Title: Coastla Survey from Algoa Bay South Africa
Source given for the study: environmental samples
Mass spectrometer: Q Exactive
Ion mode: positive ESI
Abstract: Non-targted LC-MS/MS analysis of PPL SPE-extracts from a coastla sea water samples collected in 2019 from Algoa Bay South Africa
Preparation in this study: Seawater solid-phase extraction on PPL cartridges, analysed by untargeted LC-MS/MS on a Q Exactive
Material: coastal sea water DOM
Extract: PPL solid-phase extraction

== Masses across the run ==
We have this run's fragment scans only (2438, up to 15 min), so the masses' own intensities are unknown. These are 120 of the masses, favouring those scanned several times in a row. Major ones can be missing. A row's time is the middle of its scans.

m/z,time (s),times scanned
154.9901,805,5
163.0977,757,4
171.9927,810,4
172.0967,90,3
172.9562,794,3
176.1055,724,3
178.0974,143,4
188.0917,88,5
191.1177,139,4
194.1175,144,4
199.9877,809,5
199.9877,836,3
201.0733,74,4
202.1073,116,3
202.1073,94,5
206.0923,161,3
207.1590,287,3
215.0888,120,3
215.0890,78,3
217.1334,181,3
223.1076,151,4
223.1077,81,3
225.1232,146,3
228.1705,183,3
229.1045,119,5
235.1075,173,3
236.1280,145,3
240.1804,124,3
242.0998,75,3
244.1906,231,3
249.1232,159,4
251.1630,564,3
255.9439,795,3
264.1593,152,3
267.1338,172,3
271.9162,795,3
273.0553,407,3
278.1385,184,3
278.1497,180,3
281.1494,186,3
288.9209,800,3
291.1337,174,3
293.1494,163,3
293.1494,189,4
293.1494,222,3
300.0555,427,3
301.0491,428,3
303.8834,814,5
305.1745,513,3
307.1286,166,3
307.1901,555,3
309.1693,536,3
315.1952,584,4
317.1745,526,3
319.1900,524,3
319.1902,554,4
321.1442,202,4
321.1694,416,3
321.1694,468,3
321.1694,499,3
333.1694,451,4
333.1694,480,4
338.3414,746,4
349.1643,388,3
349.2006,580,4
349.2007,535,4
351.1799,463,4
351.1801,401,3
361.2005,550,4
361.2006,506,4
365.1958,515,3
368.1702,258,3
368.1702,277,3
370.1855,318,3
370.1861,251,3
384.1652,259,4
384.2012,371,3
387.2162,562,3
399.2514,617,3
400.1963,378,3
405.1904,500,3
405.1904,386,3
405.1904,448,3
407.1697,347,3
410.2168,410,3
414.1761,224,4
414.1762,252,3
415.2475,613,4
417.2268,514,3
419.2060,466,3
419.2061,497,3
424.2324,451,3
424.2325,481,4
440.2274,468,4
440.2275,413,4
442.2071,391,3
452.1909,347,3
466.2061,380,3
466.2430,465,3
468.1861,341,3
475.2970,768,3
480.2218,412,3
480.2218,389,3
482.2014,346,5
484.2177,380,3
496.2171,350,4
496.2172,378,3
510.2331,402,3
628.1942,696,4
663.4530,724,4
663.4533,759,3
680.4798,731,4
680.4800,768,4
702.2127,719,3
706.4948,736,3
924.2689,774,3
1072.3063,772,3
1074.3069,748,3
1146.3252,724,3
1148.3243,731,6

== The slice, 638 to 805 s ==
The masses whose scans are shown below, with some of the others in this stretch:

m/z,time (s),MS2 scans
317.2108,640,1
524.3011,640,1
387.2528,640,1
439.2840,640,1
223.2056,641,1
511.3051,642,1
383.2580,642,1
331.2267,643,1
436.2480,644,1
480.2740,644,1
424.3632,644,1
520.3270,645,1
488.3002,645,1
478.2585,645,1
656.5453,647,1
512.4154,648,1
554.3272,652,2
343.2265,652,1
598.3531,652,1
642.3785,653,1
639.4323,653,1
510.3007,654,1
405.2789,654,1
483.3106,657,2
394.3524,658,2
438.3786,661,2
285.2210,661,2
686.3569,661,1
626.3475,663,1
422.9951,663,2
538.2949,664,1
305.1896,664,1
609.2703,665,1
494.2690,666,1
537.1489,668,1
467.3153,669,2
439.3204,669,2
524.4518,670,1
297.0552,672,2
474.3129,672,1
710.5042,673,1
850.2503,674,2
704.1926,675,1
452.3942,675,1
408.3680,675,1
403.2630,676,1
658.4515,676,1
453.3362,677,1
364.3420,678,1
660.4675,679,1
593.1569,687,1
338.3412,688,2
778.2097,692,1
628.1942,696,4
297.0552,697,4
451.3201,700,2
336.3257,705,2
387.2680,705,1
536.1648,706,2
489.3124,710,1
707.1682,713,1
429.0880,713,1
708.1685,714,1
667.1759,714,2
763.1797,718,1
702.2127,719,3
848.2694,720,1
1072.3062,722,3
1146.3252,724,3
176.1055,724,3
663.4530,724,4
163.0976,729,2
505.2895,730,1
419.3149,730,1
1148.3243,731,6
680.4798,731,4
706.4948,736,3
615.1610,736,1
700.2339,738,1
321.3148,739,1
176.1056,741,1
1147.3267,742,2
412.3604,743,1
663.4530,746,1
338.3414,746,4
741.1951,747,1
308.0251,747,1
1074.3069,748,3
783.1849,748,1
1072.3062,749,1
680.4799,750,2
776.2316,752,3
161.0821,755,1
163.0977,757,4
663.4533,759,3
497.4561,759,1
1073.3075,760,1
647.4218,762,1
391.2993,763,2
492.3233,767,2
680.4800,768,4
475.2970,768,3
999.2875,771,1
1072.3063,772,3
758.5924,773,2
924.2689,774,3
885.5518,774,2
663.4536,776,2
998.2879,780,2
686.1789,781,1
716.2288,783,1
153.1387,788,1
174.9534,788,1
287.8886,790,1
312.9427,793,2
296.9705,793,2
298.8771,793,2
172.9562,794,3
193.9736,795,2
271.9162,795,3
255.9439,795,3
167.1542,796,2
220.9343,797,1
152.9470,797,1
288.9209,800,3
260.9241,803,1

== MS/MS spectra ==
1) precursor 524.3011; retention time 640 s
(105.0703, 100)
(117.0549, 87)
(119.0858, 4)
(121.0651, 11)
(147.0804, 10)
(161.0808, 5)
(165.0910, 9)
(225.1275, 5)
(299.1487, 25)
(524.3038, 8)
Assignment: Fragments with one fitting formula: 121.0651 C8H9O+, 117.0549 C5H9O3+, 105.0703 C8H9+. Candidate ion formulas, none certain: C31H42NO6+, score 0.32. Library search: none.

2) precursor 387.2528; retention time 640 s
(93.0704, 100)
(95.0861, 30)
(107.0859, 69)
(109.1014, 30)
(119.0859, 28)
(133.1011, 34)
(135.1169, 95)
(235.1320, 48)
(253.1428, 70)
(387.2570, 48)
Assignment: The ion is C24H35O4+. Confidence 1.00.
Annotated peaks:
387.2570 C24H35O4+ precursor
253.1428 C14H21O4+
235.1320 C14H19O3+
135.1169 C10H15+
119.0859 C9H11+
109.1014 C8H13+
107.0859 C8H11+
95.0861 C7H11+
93.0704 C7H9+

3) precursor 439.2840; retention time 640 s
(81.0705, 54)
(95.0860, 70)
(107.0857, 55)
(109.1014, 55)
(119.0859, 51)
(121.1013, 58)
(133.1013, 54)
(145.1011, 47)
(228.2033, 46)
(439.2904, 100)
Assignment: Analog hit: a known compound | CC1(C(=O)O)CCC2(C)CCC3(C)C(=C2C1)CC(=O)C1C2(C)CCC(=O)C(C)(C)C2CCC13C | [M+H]+ | delta -30.0470 | -C2H6. (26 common, 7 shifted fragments) That gives C28H38O4 ([M+H]+). The scaffold is a hypothesis.
Annotated peaks:
119.0859 C9H11+
109.1014 C8H13+
107.0857 C8H11+
95.0860 C7H11+
81.0705 C6H9+

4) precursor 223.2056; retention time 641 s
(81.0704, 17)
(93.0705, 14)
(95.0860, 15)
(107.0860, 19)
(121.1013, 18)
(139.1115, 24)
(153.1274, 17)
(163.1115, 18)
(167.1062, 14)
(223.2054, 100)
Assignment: The ion is C15H27O+. Confidence 1.00.
Annotated peaks:
223.2054 C15H27O+ precursor
153.1274 C10H17O+
139.1115 C9H15O+
107.0860 C8H11+
95.0860 C7H11+
93.0705 C7H9+
81.0704 C6H9+

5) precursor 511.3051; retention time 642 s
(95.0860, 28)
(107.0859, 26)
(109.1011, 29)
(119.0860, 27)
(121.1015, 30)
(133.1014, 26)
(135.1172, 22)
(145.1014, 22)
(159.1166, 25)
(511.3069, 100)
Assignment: Best ion formula, uncertain: C31H43O6+. Confidence 0.79.
Annotated peaks:
511.3069 C31H43O6+ precursor
135.1172 C10H15+
119.0860 C9H11+
109.1011 C8H13+
107.0859 C8H11+
95.0860 C7H11+

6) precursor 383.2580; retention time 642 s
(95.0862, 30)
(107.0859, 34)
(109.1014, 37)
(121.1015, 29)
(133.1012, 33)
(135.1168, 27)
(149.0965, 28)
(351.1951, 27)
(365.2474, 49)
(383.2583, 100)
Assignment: The ion is C25H35O3+. Confidence 0.98. Class: Prenol lipids.
Annotated peaks:
383.2583 C25H35O3+ precursor
365.2474 C25H33O2+
135.1168 C10H15+
109.1014 C8H13+
107.0859 C8H11+
95.0862 C7H11+

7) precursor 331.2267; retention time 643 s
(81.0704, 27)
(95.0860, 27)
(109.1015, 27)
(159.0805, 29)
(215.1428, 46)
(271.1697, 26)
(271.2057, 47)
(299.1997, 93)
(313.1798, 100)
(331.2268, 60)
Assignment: The ion is C21H31O3+. Confidence 1.00.
Annotated peaks:
331.2268 C21H31O3+ precursor
271.2057 C19H27O+
271.1697 C18H23O2+
215.1428 C15H19O+
159.0805 C11H11O+
109.1015 C8H13+
95.0860 C7H11+
81.0704 C6H9+

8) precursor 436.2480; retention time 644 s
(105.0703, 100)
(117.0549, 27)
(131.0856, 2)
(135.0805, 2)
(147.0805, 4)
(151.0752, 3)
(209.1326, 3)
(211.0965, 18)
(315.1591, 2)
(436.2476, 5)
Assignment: The ion is C27H34NO4+. Confidence 0.96. Class: Benzene and substituted derivatives.
Annotated peaks:
436.2476 C27H34NO4+ precursor
211.0965 C11H15O4+
147.0805 C10H11O+
117.0549 C5H9O3+
105.0703 C8H9+

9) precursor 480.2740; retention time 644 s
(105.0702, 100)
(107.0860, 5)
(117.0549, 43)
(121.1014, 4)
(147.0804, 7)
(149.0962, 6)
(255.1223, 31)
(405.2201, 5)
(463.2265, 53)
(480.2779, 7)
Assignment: Ion C29H38NO5+, likely [M+NH4]+ of C29H34O5; structure open. Confidence 0.85.
Annotated peaks:
480.2779 C29H38NO5+ precursor
255.1223 C13H19O5+
147.0804 C10H11O+
117.0549 C5H9O3+
107.0860 C8H11+
105.0702 C8H9+

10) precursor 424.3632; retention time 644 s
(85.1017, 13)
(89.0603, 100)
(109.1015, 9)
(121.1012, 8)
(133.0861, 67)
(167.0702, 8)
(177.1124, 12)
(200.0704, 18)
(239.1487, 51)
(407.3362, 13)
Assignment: Likely Laureth-5, CCCCCCCCCCCCOCCOCCOCCOCCOCCO or a close isomer (C22H46O6, [M+NH4]+). Confidence 0.74. Class: Organooxygen compounds.
Annotated peaks:
407.3362 C22H47O6+
239.1487 C10H23O6+
109.1015 C8H13+
85.1017 C6H13+

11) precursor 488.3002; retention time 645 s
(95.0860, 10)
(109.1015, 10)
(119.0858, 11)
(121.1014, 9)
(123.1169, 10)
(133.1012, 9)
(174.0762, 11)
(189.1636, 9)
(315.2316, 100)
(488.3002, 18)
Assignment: The ion is C28H42NO6+. Confidence 0.94.
Annotated peaks:
488.3002 C28H42NO6+ precursor
315.2316 C21H31O2+
189.1636 C14H21+
174.0762 C7H12NO4+
123.1169 C9H15+
119.0858 C9H11+
109.1015 C8H13+
95.0860 C7H11+

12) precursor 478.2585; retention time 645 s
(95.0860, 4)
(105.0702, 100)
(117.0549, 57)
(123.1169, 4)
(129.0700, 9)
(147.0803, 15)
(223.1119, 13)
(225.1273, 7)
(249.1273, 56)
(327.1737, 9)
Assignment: Best ion formula, uncertain: C29H36NO5+. Confidence 0.72.
Annotated peaks:
327.1737 C24H23O+
249.1273 C18H17O+
225.1273 C16H17O+
223.1119 C16H15O+
147.0803 C10H11O+
129.0700 C10H9+
123.1169 C9H15+
117.0549 C5H9O3+
105.0702 C8H9+
95.0860 C7H11+

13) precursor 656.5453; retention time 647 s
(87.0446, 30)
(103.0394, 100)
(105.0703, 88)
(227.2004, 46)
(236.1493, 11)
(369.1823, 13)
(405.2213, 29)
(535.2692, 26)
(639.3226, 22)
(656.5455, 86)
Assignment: Level 3: DGTS 28:0 | C38H73NO7 | [M+H]+. Sum composition; the individual chains are not resolved.
Annotated peaks:
656.5455 C38H74NO7+ precursor
236.1493 C10H22NO5+
227.2004 C14H27O2+
105.0703 C8H9+
103.0394 C4H7O3+
87.0446 C4H7O2+

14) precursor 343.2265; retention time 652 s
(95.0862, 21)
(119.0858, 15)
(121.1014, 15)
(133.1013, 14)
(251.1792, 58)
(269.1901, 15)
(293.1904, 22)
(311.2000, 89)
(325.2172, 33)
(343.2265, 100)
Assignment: The ion is C22H31O3+. Confidence 1.00.
Annotated peaks:
343.2265 C22H31O3+ precursor
325.2172 C22H29O2+
311.2000 C21H27O2+
293.1904 C21H25O+
269.1901 C19H25O+
251.1792 C19H23+
119.0858 C9H11+
95.0862 C7H11+

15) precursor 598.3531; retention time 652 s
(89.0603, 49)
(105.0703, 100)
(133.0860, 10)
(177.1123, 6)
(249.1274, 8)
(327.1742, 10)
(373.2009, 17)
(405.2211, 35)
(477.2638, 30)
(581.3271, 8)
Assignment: Fragments with one fitting formula: 105.0703 C8H9+. No confident formula. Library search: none.

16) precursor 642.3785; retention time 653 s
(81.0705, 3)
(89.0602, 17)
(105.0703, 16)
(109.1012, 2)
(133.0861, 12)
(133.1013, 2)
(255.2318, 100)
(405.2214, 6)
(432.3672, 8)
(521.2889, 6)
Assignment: Fragments with one fitting formula: 105.0703 C8H9+, 89.0602 C4H9O2+. Often a marker: 89.0602 (polyethylene glycol unit); isomers are possible. No confident formula. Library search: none.

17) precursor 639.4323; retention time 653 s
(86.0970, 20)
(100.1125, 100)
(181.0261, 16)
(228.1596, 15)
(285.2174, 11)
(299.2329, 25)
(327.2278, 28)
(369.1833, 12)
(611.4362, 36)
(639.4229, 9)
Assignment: Ion C33H59N4O8+, likely [M+H]+ of C33H58N4O8; structure open. Confidence 0.96. Class: Peptidomimetics.
Annotated peaks:
327.2278 C17H31N2O4+
299.2329 C16H31N2O3+
285.2174 C15H29N2O3+
228.1596 C12H22NO3+
100.1125 C6H14N+
86.0970 C5H12N+

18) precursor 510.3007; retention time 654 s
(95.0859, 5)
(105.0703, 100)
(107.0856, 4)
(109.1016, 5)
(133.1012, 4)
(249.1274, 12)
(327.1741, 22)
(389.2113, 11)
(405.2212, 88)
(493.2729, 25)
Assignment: Fragments with one fitting formula: 105.0703 C8H9+. Candidate ion formulas, none certain: C34H40NO3+, score 0.34. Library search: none.

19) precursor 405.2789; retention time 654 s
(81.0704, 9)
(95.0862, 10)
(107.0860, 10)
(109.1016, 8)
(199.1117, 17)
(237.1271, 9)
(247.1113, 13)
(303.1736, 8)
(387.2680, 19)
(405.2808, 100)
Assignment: Best ion formula, uncertain: C28H37O2+. A better scan would help confirm this. Confidence 0.87.
Annotated peaks:
405.2808 C28H37O2+ precursor
387.2680 C28H35O+
303.1736 C22H23O+
247.1113 C18H15O+
237.1271 C17H17O+
199.1117 C14H15O+
109.1016 C8H13+
107.0860 C8H11+
95.0862 C7H11+
81.0704 C6H9+

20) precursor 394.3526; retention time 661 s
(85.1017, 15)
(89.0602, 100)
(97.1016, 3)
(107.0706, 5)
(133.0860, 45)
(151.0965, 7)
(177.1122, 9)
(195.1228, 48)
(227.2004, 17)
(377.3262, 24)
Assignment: Ion C21H48NO5+, likely [M+NH4]+ of C21H44O5; structure open. Confidence 0.94. Class: Organooxygen compounds.
Candidates for C21H44O5 [M+NH4]+, with the chance of each:
0.13 2-[2-[2-(2-tridecoxyethoxy)ethoxy]ethoxy]ethanol, CCCCCCCCCCCCCOCCOCCOCCOCCO
0.06 2-[2-[2-(2-tridecan-7-yloxyethoxy)ethoxy]ethoxy]ethanol, CCCCCCC(CCCCCC)OCCOCCOCCOCCO
0.04 CCCCCCCCCCCC(C)OCCOCCOCCOCCO (in silico)
0.77 none of these
Annotated peaks:
377.3262 C21H45O5+
195.1228 C8H19O5+
151.0965 C6H15O4+
107.0706 C4H11O3+
85.1017 C6H13+

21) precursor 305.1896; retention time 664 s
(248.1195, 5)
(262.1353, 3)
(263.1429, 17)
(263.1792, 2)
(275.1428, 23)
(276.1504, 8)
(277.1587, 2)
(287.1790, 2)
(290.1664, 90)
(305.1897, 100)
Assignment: The ion is C22H25O+. Confidence 0.98.
Annotated peaks:
305.1897 C22H25O+ precursor
290.1664 C21H22O+•
275.1428 C20H19O+
263.1429 C19H19O+

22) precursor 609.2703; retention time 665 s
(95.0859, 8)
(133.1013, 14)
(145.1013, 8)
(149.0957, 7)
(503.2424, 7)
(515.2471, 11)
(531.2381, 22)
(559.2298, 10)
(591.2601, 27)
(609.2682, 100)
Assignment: Best ion formula, uncertain: C35H37N4O6+. Confidence 0.57. Class: Tetrapyrroles and derivatives.
Annotated peaks:
609.2682 C35H37N4O6+ precursor
591.2601 C35H35N4O5+
531.2381 C33H31N4O3+
503.2424 C31H35O6+
95.0859 C7H11+

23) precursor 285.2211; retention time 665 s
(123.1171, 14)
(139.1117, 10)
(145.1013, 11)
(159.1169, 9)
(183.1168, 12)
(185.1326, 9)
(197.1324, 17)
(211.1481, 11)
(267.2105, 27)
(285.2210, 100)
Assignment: The ion is C20H29O+. Confidence 1.00.
Annotated peaks:
285.2210 C20H29O+ precursor
267.2105 C20H27+
211.1481 C16H19+
197.1324 C15H17+
185.1326 C14H17+
183.1168 C14H15+
139.1117 C9H15O+
123.1171 C9H15+

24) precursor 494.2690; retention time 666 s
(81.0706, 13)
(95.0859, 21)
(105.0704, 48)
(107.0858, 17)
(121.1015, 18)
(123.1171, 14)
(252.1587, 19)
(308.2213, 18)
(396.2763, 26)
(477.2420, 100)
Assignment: Fragments with one fitting formula: 123.1171 C9H15+, 107.0858 C8H11+, 105.0704 C8H9+, 95.0859 C7H11+. Candidate ion formulas, none certain: C25H40N3O5S+, score 0.14. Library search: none.

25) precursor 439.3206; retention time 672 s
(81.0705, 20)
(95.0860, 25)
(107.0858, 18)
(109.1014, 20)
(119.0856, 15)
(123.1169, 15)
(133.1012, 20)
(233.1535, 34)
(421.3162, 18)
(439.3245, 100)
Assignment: Level 3: related to the [M+H]+ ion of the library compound, CC(=CCCC(C)C1CCC2(C)C3=CCC4C(C)(C)C(=O)CCC4(C)C3CCC12C)C(=O)O, with -CH4 (-16.0313 Da). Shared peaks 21, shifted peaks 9. Formula C29H42O3, [M+H]+. The formula is firmer than the structure.
Annotated peaks:
439.3245 C29H43O3+ precursor
233.1535 C15H21O2+
123.1169 C9H15+
119.0856 C9H11+
109.1014 C8H13+
107.0858 C8H11+
95.0860 C7H11+
81.0705 C6H9+

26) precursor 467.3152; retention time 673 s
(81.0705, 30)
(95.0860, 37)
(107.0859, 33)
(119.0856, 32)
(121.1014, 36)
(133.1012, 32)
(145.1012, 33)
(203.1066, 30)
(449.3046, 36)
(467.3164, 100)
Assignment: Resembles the [M+H]+ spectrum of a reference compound (CC1(C(=O)O)CCC2(C)CCC3(C)C(=C2C1)CC(=O)C1C2(C)CCC(=O)C(C)(C)C2CCC13C, m/z 469.3312); the precursor differs by -H2. 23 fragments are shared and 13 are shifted. That gives C30H42O4 ([M+H]+). Reads as two fewer hydrogens (one more ring or double bond). Treat the relationship as a lead only.
Annotated peaks:
467.3164 C30H43O4+ precursor
449.3046 C30H41O3+
119.0856 C9H11+
107.0859 C8H11+
95.0860 C7H11+
81.0705 C6H9+

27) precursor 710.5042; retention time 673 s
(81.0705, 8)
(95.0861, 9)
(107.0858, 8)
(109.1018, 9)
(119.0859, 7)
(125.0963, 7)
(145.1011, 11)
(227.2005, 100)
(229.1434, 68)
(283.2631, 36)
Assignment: Candidate ion formulas, none certain: C36H72NO12+, score 0.63. The first would be C36H68O12 as [M+NH4]+. If C36H72NO12+: peaks explained: 283.2631 C18H35O2+, 229.1434 C12H21O4+, 227.2005 C14H27O2+, 125.0963 C8H13O+, 119.0859 C9H11+, 109.1018 C8H13+, 107.0858 C8H11+, 95.0861 C7H11+, 81.0705 C6H9+. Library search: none.

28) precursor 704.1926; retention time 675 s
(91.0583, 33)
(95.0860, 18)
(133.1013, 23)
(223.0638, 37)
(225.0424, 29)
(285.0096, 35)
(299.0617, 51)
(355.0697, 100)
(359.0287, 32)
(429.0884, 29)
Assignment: Likely siloxane background ion. A better scan would help confirm this. Confidence 0.93.

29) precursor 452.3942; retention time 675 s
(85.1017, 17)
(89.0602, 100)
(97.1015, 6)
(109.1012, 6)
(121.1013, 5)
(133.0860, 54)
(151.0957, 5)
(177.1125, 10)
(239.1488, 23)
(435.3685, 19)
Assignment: Ion C24H54NO6+, likely [M+NH4]+ of C24H50O6; structure open. Confidence 0.94. Class: Organooxygen compounds.
Candidates for C24H50O6 [M+NH4]+, with the chance of each:
0.52 CCCCCCCCCCCCCCOCCOCCOCCOCCOCCO
0.48 none of these
Annotated peaks:
435.3685 C24H51O6+
239.1488 C10H23O6+
151.0957 C6H15O4+
109.1012 C8H13+
97.1015 C7H13+
85.1017 C6H13+

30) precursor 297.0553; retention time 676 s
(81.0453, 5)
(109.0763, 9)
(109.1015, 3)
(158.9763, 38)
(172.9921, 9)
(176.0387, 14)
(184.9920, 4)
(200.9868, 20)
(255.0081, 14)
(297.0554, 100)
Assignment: [M+H]+ of C14H14Cl2N2O. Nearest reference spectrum imazalil, C=CCOC(Cn1ccnc1)c1ccc(Cl)cc1Cl; the fit is partial, so an isomer is as likely. Class: Benzenoids / Benzene and substituted derivatives.
Annotated peaks:
297.0554 C14H15Cl2N2O+ precursor
255.0081 C11H9Cl2N2O+
200.9868 C9H7Cl2O+
184.9920 C9H7Cl2+
176.0387 C11H9Cl+•
172.9921 C8H7Cl2+
158.9763 C7H5Cl2+
109.0763 C6H9N2+
81.0453 C4H5N2+

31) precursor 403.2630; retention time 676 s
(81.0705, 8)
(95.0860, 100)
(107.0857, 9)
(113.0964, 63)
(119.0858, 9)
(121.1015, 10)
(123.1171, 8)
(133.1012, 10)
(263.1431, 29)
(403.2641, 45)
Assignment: Candidate ion formulas, none certain: C28H35O2+, score 0.87. If C28H35O2+: fragments: 263.1431 C19H19O+, 123.1171 C9H15+, 119.0858 C9H11+, 113.0964 C7H13O+, 107.0857 C8H11+, 95.0860 C7H11+, 81.0705 C6H9+. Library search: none.

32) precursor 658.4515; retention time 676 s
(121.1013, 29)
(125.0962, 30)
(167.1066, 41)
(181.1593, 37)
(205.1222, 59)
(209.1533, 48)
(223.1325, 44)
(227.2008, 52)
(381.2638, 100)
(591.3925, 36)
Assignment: Best ion formula, uncertain: C35H64NO10+. Confidence 0.73.
Candidates for C35H60O10 [M+NH4]+, with the chance of each:
0.17 CCC1(C2OC(C3OC(O)(CO)C(C)CC3C)CC2C)CCC(C2(C)CCC3(CC(O)C(C)C(C(C)CC=C(C)OO)O3)O2)O1
0.83 none of these
Annotated peaks:
381.2638 C22H37O5+
227.2008 C14H27O2+
223.1325 C13H19O3+
209.1533 C13H21O2+
205.1222 C13H17O2+
181.1593 C12H21O+
167.1066 C10H15O2+
125.0962 C8H13O+

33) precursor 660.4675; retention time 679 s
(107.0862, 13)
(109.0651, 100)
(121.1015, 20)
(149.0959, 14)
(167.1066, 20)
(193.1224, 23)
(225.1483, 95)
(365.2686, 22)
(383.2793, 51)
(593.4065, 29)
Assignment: Ion C35H66NO10+, likely [M+NH4]+ of C35H62O10; structure open. Confidence 0.99.
Annotated peaks:
593.4065 C34H57O8+
383.2793 C22H39O5+
365.2686 C22H37O4+
225.1483 C13H21O3+
193.1224 C12H17O2+
167.1066 C10H15O2+
109.0651 C7H9O+
107.0862 C8H11+

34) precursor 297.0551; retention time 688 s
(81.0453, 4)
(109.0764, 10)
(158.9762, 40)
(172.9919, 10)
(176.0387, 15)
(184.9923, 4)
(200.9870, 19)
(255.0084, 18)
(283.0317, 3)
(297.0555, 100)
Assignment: C14H14Cl2N2O, seen as [M+H]+. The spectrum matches imazalil, C=CCOC(Cn1ccnc1)c1ccc(Cl)cc1Cl (MSI level 2). Regioisomers cannot be ruled out by MS2. Compound class: Benzenoids > Benzene and substituted derivatives.
Annotated peaks:
297.0555 C14H15Cl2N2O+ precursor
255.0084 C11H9Cl2N2O+
200.9870 C9H7Cl2O+
184.9923 C9H7Cl2+
176.0387 C11H9Cl+•
172.9919 C8H7Cl2+
158.9762 C7H5Cl2+
109.0764 C6H9N2+
81.0453 C4H5N2+

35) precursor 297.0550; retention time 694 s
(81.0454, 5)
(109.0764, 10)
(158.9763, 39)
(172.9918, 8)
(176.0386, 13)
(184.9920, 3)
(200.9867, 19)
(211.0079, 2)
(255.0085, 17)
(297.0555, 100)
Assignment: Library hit: imazalil; C14H14Cl2N2O; [M+H]+; C=CCOC(Cn1ccnc1)c1ccc(Cl)cc1Cl. Class: Benzenoids / Benzene and substituted derivatives.
Annotated peaks:
297.0555 C14H15Cl2N2O+ precursor
255.0085 C11H9Cl2N2O+
211.0079 C11H9Cl2+
200.9867 C9H7Cl2O+
184.9920 C9H7Cl2+
176.0386 C11H9Cl+•
172.9918 C8H7Cl2+
158.9763 C7H5Cl2+
109.0764 C6H9N2+
81.0454 C4H5N2+

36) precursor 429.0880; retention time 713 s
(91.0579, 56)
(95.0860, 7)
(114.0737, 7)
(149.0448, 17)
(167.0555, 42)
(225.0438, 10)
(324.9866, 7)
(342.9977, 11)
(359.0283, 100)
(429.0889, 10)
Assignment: Likely siloxane background ion. Confidence 0.95.

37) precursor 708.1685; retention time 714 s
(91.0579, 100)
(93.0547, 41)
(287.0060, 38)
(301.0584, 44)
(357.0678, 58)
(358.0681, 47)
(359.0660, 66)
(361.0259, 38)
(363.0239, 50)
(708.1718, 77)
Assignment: Fragments with one fitting formula: 93.0547 C3H9O3+. No confident formula. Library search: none.

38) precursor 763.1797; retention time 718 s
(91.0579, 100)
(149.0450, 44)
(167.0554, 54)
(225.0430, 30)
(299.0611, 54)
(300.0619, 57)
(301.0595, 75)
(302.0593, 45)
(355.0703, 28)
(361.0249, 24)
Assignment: Fragments with one fitting formula: 149.0450 C5H9O5+. No confident formula. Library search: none.

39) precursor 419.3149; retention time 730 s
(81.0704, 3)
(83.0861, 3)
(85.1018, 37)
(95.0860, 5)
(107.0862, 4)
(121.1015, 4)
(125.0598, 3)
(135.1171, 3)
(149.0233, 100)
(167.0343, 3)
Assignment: [M+H]+ of C26H42O4; a weak lead is Diisononyl phthalate, CC(C)CCCCCCOC(=O)c1ccccc1C(=O)OCCCCCCC(C)C or something close to it. Confidence 0.50. Class: Benzene and substituted derivatives.
Annotated peaks:
149.0233 C8H5O3+
95.0860 C7H11+
85.1018 C6H13+

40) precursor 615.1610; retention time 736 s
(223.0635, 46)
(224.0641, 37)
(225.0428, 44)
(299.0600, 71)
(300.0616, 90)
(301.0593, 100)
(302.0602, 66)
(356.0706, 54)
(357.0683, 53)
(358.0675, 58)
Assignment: No confident formula. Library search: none.

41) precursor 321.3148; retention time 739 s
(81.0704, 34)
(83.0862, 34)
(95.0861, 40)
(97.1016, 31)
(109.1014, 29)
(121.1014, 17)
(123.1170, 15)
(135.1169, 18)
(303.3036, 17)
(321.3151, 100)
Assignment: Ion C22H41O+, likely [M+H-H2O]+ of C22H42O2; structure open. Confidence 0.86. Class: Fatty Acyls.
Annotated peaks:
321.3151 C22H41O+ precursor
135.1169 C10H15+
123.1170 C9H15+
109.1014 C8H13+
97.1016 C7H13+
95.0861 C7H11+
83.0862 C6H11+
81.0704 C6H9+

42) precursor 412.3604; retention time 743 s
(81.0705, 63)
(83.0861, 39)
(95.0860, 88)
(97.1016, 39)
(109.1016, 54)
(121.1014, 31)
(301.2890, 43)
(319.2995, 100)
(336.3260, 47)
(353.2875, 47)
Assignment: Best ion formula, uncertain: C25H50NOS+. Confidence 0.58.
Annotated peaks:
353.2875 C22H41OS+
336.3260 C22H42NO+
319.2995 C22H39O+
301.2890 C22H37+
109.1016 C8H13+
97.1016 C7H13+
95.0860 C7H11+
83.0861 C6H11+
81.0705 C6H9+

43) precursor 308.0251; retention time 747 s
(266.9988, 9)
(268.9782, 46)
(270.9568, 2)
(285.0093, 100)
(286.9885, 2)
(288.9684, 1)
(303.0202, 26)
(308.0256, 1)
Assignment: Likely siloxane background ion. Confidence 0.95.

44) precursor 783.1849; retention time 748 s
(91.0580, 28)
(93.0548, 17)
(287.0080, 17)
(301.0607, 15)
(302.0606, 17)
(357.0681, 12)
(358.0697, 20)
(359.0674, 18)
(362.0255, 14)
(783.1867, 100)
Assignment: Fragments with one fitting formula: 93.0548 C3H9O3+. No confident formula. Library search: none.

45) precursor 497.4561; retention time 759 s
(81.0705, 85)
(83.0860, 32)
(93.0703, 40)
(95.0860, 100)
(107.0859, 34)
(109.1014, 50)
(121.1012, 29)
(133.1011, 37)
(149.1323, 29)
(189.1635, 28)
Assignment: Best ion formula, uncertain: C31H61O4+. Confidence 0.77.
Annotated peaks:
189.1635 C14H21+
149.1323 C11H17+
109.1014 C8H13+
107.0859 C8H11+
95.0860 C7H11+
93.0703 C7H9+
83.0860 C6H11+
81.0705 C6H9+

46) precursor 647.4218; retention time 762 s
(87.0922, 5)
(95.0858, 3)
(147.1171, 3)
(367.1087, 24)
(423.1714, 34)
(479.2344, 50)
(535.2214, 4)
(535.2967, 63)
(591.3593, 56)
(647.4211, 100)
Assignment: Neutral losses: C4H8 to 591.3593. Fragments with one fitting formula: 87.0922 C4H11N2+. Candidate ion formulas, none certain: C30H63O14+, score 0.37. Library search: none.

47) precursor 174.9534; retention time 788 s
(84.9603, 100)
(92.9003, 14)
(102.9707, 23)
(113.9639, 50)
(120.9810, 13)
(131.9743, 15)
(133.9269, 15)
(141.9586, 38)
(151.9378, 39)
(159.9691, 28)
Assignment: Likely inorganic or metal-containing ion. Confidence 0.80.

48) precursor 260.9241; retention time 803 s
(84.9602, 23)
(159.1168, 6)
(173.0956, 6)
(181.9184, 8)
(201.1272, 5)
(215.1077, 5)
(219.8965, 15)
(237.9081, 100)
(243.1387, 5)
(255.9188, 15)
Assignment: Likely inorganic or metal-containing ion. Confidence 0.80.

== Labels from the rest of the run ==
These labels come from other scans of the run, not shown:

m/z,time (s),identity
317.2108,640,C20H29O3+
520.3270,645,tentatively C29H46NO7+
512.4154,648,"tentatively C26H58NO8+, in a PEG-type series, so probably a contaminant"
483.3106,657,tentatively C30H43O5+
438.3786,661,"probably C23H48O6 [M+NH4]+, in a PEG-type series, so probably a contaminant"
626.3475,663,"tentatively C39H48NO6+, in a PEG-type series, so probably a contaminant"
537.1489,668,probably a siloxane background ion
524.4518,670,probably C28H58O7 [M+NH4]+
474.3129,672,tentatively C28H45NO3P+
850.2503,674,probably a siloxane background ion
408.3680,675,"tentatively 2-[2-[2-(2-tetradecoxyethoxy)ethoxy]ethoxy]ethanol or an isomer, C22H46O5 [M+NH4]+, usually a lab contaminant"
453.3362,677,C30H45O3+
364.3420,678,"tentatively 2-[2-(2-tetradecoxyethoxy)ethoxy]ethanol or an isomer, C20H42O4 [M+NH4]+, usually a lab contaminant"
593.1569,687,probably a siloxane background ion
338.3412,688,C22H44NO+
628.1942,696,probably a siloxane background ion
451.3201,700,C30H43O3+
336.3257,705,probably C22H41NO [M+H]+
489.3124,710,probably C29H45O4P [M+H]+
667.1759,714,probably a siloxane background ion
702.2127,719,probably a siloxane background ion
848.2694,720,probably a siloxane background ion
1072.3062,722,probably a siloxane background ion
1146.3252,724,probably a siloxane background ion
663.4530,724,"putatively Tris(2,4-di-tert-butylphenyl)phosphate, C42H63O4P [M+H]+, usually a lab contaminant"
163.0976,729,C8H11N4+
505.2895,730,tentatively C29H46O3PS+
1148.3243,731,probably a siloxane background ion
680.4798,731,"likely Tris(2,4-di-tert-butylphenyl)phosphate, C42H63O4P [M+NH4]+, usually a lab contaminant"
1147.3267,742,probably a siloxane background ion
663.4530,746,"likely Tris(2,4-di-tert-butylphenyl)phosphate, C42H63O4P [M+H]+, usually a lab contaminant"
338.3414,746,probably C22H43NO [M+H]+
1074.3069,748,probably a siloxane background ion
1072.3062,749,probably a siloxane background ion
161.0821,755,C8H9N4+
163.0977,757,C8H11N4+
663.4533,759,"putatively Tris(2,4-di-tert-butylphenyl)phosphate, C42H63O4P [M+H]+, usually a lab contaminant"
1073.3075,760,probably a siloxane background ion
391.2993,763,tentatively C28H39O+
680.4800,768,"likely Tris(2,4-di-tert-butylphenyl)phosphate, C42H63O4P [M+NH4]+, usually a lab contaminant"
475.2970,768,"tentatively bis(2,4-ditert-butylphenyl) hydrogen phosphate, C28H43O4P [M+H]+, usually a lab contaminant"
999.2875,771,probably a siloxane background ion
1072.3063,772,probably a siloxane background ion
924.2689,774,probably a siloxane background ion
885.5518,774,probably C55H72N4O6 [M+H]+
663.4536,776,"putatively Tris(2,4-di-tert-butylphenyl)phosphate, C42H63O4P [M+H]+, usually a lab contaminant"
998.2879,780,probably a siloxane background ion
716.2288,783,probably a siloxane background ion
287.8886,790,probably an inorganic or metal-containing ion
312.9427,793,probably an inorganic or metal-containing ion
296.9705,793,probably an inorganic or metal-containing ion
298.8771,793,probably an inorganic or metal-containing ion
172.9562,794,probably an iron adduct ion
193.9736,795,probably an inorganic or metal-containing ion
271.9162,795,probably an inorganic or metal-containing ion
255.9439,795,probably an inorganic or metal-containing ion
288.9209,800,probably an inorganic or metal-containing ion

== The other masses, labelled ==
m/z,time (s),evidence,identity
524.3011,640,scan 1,unknown
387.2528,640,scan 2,C24H35O4+
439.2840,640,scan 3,probably C28H38O4 [M+H]+
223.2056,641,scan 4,C15H27O+
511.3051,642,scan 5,tentatively C31H43O6+
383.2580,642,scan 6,C25H35O3+
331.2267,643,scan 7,C21H31O3+
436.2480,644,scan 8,C27H34NO4+
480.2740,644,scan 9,probably C29H34O5 [M+NH4]+
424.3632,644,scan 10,"likely Laureth-5 or an isomer, C22H46O6 [M+NH4]+, usually a lab contaminant"
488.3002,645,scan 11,C28H42NO6+
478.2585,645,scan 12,tentatively C29H36NO5+
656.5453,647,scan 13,"DGTS 28:0, C38H73NO7 [M+H]+"
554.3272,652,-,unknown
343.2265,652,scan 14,C22H31O3+
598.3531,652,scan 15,unknown
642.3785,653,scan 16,unknown
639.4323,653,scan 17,probably C33H58N4O8 [M+H]+
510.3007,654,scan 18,unknown
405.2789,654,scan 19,tentatively C28H37O2+
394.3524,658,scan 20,"probably C21H44O5 [M+NH4]+, in a PEG-type series, so probably a contaminant"
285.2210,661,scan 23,C20H29O+
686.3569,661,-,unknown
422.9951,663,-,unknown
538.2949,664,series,"likely a PEG-type polymer or detergent, one of a series 44.026 Da apart in neutral mass"
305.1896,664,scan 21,C22H25O+
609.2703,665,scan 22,tentatively C35H37N4O6+
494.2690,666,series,"likely a PEG-type polymer or detergent, one of a series 44.026 Da apart in neutral mass"
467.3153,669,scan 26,probably C30H42O4 [M+H]+
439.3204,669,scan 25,probably C29H42O3 [M+H]+
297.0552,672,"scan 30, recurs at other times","tentatively imazalil or an isomer, C14H14Cl2N2O [M+H]+ (perhaps background, or a peak's tail)"
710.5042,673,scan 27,unknown
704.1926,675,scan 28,probably a siloxane background ion
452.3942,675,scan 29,probably C24H50O6 [M+NH4]+
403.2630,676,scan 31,unknown
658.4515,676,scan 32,tentatively C35H64NO10+
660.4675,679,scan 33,probably C35H62O10 [M+NH4]+
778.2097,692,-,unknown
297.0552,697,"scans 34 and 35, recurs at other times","putatively imazalil, C14H14Cl2N2O [M+H]+ (perhaps background, or a peak's tail)"
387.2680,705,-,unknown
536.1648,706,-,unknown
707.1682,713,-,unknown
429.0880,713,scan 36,probably a siloxane background ion
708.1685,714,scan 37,unknown
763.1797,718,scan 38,unknown
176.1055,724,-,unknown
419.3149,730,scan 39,"tentatively Diisononyl phthalate or an isomer, C26H42O4 [M+H]+, usually a lab contaminant"
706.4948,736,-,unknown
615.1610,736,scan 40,unknown
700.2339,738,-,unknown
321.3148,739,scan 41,probably C22H42O2 [M+H-H2O]+
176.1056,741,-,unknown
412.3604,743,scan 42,tentatively C25H50NOS+
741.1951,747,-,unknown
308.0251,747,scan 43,probably a siloxane background ion
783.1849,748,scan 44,unknown
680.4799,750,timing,"probably [M+NH4]+ of the molecule that gives 663.4530 (likely Tris(2,4-di-tert-butylphenyl)phosphate), usually a lab contaminant"
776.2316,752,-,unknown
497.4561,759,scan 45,tentatively C31H61O4+
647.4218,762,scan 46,unknown
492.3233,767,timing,"probably [M+NH4]+ of the molecule that gives 475.2970 (C28H43O4P), usually a lab contaminant"
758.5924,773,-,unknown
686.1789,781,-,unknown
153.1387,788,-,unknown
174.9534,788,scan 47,probably an inorganic or metal-containing ion
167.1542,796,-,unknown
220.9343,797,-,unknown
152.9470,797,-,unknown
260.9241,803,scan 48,probably an inorganic or metal-containing ion

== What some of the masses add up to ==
- At 746 s, 2 masses probably come from one molecule, likely Tris(2,4-di-tert-butylphenyl)phosphate (C42H63O4P), usually a lab contaminant: 663.4530 [M+H]+ and 680.4799 [M+NH4]+.
- At 768 s, 2 masses probably come from one molecule, tentatively bis(2,4-ditert-butylphenyl) hydrogen phosphate (C28H43O4P), usually a lab contaminant: 475.2970 [M+H]+ and 492.3233 [M+NH4]+.